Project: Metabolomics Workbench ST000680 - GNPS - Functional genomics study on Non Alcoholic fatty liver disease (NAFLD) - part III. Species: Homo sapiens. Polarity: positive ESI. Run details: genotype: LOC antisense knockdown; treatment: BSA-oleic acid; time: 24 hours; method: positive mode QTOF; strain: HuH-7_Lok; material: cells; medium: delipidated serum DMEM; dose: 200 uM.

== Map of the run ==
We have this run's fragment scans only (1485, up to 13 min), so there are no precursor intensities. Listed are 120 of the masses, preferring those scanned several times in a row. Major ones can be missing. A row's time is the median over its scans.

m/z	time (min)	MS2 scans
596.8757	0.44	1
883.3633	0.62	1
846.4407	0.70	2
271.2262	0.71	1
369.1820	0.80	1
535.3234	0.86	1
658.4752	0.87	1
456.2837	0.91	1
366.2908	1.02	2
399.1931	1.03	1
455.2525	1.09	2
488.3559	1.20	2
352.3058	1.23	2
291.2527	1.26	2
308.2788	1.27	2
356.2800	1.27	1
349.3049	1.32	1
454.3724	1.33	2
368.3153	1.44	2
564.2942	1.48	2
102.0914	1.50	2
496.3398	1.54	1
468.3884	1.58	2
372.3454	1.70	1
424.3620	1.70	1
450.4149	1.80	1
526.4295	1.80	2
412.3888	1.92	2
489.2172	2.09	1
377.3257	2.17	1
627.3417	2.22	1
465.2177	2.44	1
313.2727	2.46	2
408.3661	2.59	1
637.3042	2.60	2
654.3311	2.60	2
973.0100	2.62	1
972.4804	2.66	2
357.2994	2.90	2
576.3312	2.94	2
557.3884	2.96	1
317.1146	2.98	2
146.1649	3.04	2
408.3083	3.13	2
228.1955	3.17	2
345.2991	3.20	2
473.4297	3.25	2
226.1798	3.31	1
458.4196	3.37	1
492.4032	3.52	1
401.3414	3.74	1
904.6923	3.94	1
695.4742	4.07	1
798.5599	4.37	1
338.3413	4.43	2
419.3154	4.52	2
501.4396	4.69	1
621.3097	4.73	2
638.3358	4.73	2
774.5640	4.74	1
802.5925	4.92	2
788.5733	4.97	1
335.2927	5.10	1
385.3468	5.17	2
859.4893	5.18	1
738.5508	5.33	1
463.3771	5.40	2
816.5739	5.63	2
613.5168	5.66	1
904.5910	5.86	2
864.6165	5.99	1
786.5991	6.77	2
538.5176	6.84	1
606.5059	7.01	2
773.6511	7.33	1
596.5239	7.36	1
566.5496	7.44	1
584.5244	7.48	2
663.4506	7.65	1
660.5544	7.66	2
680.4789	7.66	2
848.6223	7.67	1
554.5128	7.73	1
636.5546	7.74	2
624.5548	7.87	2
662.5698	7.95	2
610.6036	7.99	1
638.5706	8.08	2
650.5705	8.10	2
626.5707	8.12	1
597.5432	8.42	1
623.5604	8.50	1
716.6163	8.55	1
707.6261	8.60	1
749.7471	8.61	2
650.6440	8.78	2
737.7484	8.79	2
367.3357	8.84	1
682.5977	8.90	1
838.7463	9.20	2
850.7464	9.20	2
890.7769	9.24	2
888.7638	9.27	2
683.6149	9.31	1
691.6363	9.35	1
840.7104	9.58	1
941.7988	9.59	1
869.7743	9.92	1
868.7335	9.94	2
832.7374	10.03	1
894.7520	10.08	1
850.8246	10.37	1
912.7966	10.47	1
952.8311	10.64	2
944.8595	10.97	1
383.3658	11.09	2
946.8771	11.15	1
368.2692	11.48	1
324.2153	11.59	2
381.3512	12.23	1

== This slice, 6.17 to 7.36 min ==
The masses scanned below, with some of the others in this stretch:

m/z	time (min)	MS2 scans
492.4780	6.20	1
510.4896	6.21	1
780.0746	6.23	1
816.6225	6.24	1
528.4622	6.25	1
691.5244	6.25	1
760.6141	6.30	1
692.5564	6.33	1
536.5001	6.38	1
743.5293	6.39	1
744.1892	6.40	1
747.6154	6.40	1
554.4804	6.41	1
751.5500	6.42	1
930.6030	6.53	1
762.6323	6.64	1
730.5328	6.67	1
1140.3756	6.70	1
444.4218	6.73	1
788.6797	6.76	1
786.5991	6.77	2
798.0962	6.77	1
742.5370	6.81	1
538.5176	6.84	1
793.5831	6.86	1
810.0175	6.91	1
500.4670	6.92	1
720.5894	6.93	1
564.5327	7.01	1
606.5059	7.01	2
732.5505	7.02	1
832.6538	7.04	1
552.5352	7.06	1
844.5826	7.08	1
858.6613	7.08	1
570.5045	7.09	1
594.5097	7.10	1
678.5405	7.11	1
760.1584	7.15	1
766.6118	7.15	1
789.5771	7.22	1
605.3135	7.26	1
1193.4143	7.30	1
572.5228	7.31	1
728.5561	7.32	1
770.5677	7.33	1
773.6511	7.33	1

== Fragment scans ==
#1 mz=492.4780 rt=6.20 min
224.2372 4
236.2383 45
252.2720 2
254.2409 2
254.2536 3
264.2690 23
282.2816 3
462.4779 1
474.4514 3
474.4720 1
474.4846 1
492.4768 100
Composition C32H62NO2+; not identified further. Class: Sphingolipids.
Peak formulas, by exact mass: 492.4768: precursor; 264.2690: C18H34N+; 236.2383: C16H30N+; 224.2372: C15H30N+

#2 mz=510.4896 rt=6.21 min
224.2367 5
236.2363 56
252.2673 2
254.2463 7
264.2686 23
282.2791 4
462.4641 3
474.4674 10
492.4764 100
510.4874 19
Tentatively the lipid Cer 32:1;O2 (C32H63NO3, [M+H]+).
Peak formulas, by exact mass: 510.4874: precursor; 492.4764: C32H62NO2+ (loss of H2O); 474.4674: C32H60NO+ (loss of 2 H2O); 264.2686: C18H34N+; 254.2463: C16H32NO+; 236.2363: C16H30N+; 224.2367: C15H30N+

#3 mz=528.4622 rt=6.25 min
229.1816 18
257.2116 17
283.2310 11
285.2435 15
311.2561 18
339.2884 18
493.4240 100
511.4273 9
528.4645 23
Ion C31H62NO5+, likely [M+NH4]+ of C31H58O5; structure open. Class: Glycerolipids.
Peak formulas, by exact mass: 528.4645: precursor; 493.4240: C31H57O4+ (loss of H2O + NH3); 339.2884: C21H39O3+ (loss of C10H23NO2); 311.2561: C19H35O3+; 285.2435: C17H33O3+; 257.2116: C15H29O3+; 229.1816: C16H23N+•

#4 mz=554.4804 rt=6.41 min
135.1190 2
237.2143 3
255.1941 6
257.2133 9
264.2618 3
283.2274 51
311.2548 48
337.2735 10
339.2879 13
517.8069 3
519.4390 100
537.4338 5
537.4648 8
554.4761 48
Ion C33H64NO5+, likely [M+NH4]+ of C33H60O5; structure open.
Peak formulas, by exact mass: 554.4761: precursor; 519.4390: C33H59O4+ (loss of H2O + NH3); 339.2879: C21H39O3+; 337.2735: C21H37O3+; 283.2274: C17H31O3+; 255.1941: C15H27O3+

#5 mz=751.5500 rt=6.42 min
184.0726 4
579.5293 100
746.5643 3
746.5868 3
Ion C40H80O10P+, likely [M+H]+ of C40H79O10P; structure open.

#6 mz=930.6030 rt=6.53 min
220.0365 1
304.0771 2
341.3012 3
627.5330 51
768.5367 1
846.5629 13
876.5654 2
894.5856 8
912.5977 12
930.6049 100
Losses from the precursor: H2O to 912.5977, 2 H2O to 894.5856.

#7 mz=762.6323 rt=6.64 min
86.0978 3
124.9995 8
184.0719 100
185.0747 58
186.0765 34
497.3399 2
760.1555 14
Level 3: PC O-35:0 | C43H88NO7P | [M+H]+.
Peak formulas, by exact mass: 186.0765: C8H12NO4+; 124.9995: C2H6O4P+

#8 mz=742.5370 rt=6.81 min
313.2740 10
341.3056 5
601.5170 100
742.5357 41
Composition C41H77NO8P+; not identified further. Class: Glycerophospholipids.
Peak formulas, by exact mass: 742.5357: precursor; 601.5170: C39H69O4+ (loss of C2H8NO4P); 341.3056: C21H41O3+; 313.2740: C19H37O3+

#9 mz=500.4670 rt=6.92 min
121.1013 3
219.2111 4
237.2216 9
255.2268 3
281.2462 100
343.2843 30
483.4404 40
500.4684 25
Ion formula probably C30H62NO4+. Much of the strong signal is not assigned to this ion.

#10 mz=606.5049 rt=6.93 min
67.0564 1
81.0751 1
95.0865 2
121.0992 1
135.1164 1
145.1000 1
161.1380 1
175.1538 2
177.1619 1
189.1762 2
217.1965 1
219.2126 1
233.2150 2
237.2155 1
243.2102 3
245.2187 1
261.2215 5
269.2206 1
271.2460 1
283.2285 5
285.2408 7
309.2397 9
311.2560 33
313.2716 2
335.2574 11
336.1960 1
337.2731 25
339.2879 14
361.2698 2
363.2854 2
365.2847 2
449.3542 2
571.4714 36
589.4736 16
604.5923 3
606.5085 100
Level 3: DG 34:4 | C37H64O5 | [M+NH4]+.
Peak formulas, by exact mass: 606.5085: precursor; 571.4714: C37H63O4+ (loss of H2O + NH3); 339.2879: C21H39O3+; 337.2731: C21H37O3+; 335.2574: C21H35O3+; 285.2408: C17H33O3+; 283.2285: C20H29N+•; 261.2215: C18H29O+; 243.2102: C18H27+

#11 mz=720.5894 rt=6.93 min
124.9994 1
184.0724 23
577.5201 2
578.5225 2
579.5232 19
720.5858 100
[M+H]+ of PC O-32:0, C40H82NO7P (rule-based lipid annotation).
Peak formulas, by exact mass: 720.5858: precursor; 577.5201: C37H69O4+; 184.0724: C5H15NO4P+

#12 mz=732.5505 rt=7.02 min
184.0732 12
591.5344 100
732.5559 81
Composition C40H79NO8P+; not identified further.
Peak formulas, by exact mass: 732.5559: precursor; 591.5344: C38H71O4+ (loss of C2H8NO4P); 184.0732: C5H15NO4P+

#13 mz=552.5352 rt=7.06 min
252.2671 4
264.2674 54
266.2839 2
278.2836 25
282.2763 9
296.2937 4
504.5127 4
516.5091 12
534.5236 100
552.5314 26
Ion C35H70NO3+, likely [M+H]+ of C35H69NO3; structure open. Class: Sphingolipids.
Peak formulas, by exact mass: 552.5314: precursor; 534.5236: C35H68NO2+ (loss of H2O); 278.2836: C19H36N+; 264.2674: C18H34N+; 252.2671: C17H34N+

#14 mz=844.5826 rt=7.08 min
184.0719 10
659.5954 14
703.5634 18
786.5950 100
Ion formula probably C49H83NO8P+.
Peak formulas, by exact mass: 786.5950: C48H83O6P+•; 659.5954: C43H79O4+ (loss of C6H4NO4P)

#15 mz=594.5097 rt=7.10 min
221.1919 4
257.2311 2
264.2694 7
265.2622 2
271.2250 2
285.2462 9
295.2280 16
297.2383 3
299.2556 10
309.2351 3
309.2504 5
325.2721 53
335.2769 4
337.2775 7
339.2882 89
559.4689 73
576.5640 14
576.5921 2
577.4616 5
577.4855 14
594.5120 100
Level 3: DG 33:3 | C36H64O5 | [M+NH4]+.
Peak formulas, by exact mass: 594.5120: precursor; 577.4855: C36H65O5+ (loss of NH3); 559.4689: C36H63O4+ (loss of H2O + NH3); 339.2882: C21H39O3+; 325.2721: C20H37O3+; 295.2280: C18H31O3+; 264.2694: C18H34N+

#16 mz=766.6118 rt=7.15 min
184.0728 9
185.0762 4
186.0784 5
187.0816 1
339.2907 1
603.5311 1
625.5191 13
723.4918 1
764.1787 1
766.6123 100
Ion formula probably C43H86NNaO6P+. Another ion of the same compound would help confirm this.
Peak formulas, by exact mass: 766.6123: precursor; 339.2907: C21H39O3+

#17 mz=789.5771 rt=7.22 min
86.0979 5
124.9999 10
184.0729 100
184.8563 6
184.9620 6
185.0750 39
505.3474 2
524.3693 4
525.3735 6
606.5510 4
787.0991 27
Ion formula probably C42H82N2O9P+. A better scan would help confirm this.
Peak formulas, by exact mass: 184.0729: C5H15NO4P+; 124.9999: C2H6O4P+

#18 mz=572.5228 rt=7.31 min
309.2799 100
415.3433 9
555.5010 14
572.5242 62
Ion C34H70NO5+, likely [M+NH4]+ of C34H66O5; structure open. Class: Fatty Acyls.
Possible structures for C34H66O5 [M+NH4]+ (probability): CCCCCCCCC=CCCCCCCCC(=O)OCCOCCOCCOCCCCCCCCCC (in silico) (20%); something else (80%)
Peak formulas, by exact mass: 572.5242: precursor; 555.5010: C34H67O5+ (loss of NH3); 415.3433: C24H47O5+ (loss of C10H23N); 309.2799: C20H37O2+

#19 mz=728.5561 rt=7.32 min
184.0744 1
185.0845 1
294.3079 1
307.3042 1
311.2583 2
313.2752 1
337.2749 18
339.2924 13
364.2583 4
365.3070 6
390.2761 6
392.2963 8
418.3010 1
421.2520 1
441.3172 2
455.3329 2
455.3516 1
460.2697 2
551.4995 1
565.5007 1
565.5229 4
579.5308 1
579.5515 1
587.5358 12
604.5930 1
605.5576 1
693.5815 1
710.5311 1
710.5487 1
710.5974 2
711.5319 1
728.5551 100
Ion C41H79NO7P+, likely [M+H]+ of C41H78NO7P; structure open. Class: Glycerophospholipids.
Peak formulas, by exact mass: 728.5551: precursor; 710.5487: C41H77NO6P+ (loss of H2O); 565.5229: C39H67NO+•; 565.5007: C39H65O2+; 392.2963: C27H38NO+; 390.2761: C20H41NO4P+; 339.2924: C24H37N+•; 337.2749: C21H37O3+; 313.2752: C19H37O3+; 311.2583: C19H35O3+

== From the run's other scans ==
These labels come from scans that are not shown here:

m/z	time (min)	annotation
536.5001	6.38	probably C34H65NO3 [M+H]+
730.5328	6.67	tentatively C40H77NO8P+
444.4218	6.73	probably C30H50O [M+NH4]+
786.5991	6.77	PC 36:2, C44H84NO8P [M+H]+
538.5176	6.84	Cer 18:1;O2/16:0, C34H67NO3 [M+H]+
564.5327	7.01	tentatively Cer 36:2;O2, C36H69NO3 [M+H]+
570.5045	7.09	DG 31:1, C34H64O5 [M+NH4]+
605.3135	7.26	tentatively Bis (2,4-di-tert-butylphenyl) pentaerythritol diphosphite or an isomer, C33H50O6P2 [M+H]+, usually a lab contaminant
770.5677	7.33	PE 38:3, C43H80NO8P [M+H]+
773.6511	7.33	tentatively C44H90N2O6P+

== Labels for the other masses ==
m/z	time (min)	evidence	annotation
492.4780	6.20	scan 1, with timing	probably [M+H-H2O]+ of the molecule that gives 510.4896 (tentatively Cer 32:1;O2)
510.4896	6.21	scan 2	tentatively Cer 32:1;O2, C32H63NO3 [M+H]+
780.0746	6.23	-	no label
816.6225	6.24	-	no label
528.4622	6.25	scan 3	probably C31H58O5 [M+NH4]+
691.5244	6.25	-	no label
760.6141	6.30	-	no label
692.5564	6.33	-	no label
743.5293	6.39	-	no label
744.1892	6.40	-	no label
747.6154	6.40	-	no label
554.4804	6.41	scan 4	probably C33H60O5 [M+NH4]+
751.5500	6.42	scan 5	probably C40H79O10P [M+H]+
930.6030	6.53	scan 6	no label
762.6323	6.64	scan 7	PC O-35:0, C43H88NO7P [M+H]+
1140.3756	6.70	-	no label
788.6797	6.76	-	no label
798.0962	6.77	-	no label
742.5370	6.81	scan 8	C41H77NO8P+
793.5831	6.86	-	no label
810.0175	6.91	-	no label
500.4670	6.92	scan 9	tentatively C30H62NO4+ (the spectrum may be mixed)
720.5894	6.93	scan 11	PC O-32:0, C40H82NO7P [M+H]+
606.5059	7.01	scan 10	DG 34:4, C37H64O5 [M+NH4]+
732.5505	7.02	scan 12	C40H79NO8P+
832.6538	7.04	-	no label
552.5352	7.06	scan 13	probably C35H69NO3 [M+H]+
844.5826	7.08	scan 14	tentatively C49H83NO8P+
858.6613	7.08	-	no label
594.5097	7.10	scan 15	DG 33:3, C36H64O5 [M+NH4]+
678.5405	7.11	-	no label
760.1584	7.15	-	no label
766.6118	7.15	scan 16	tentatively C43H86NNaO6P+
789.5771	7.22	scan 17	tentatively C42H82N2O9P+
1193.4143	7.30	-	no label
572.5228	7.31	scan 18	probably C34H66O5 [M+NH4]+
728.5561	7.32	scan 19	probably C41H78NO7P [M+H]+

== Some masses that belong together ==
- At 6.21 min, 2 masses probably come from one molecule, tentatively Cer 32:1;O2 (C32H63NO3): 510.4896 [M+H]+ and 492.4780 [M+H-H2O]+.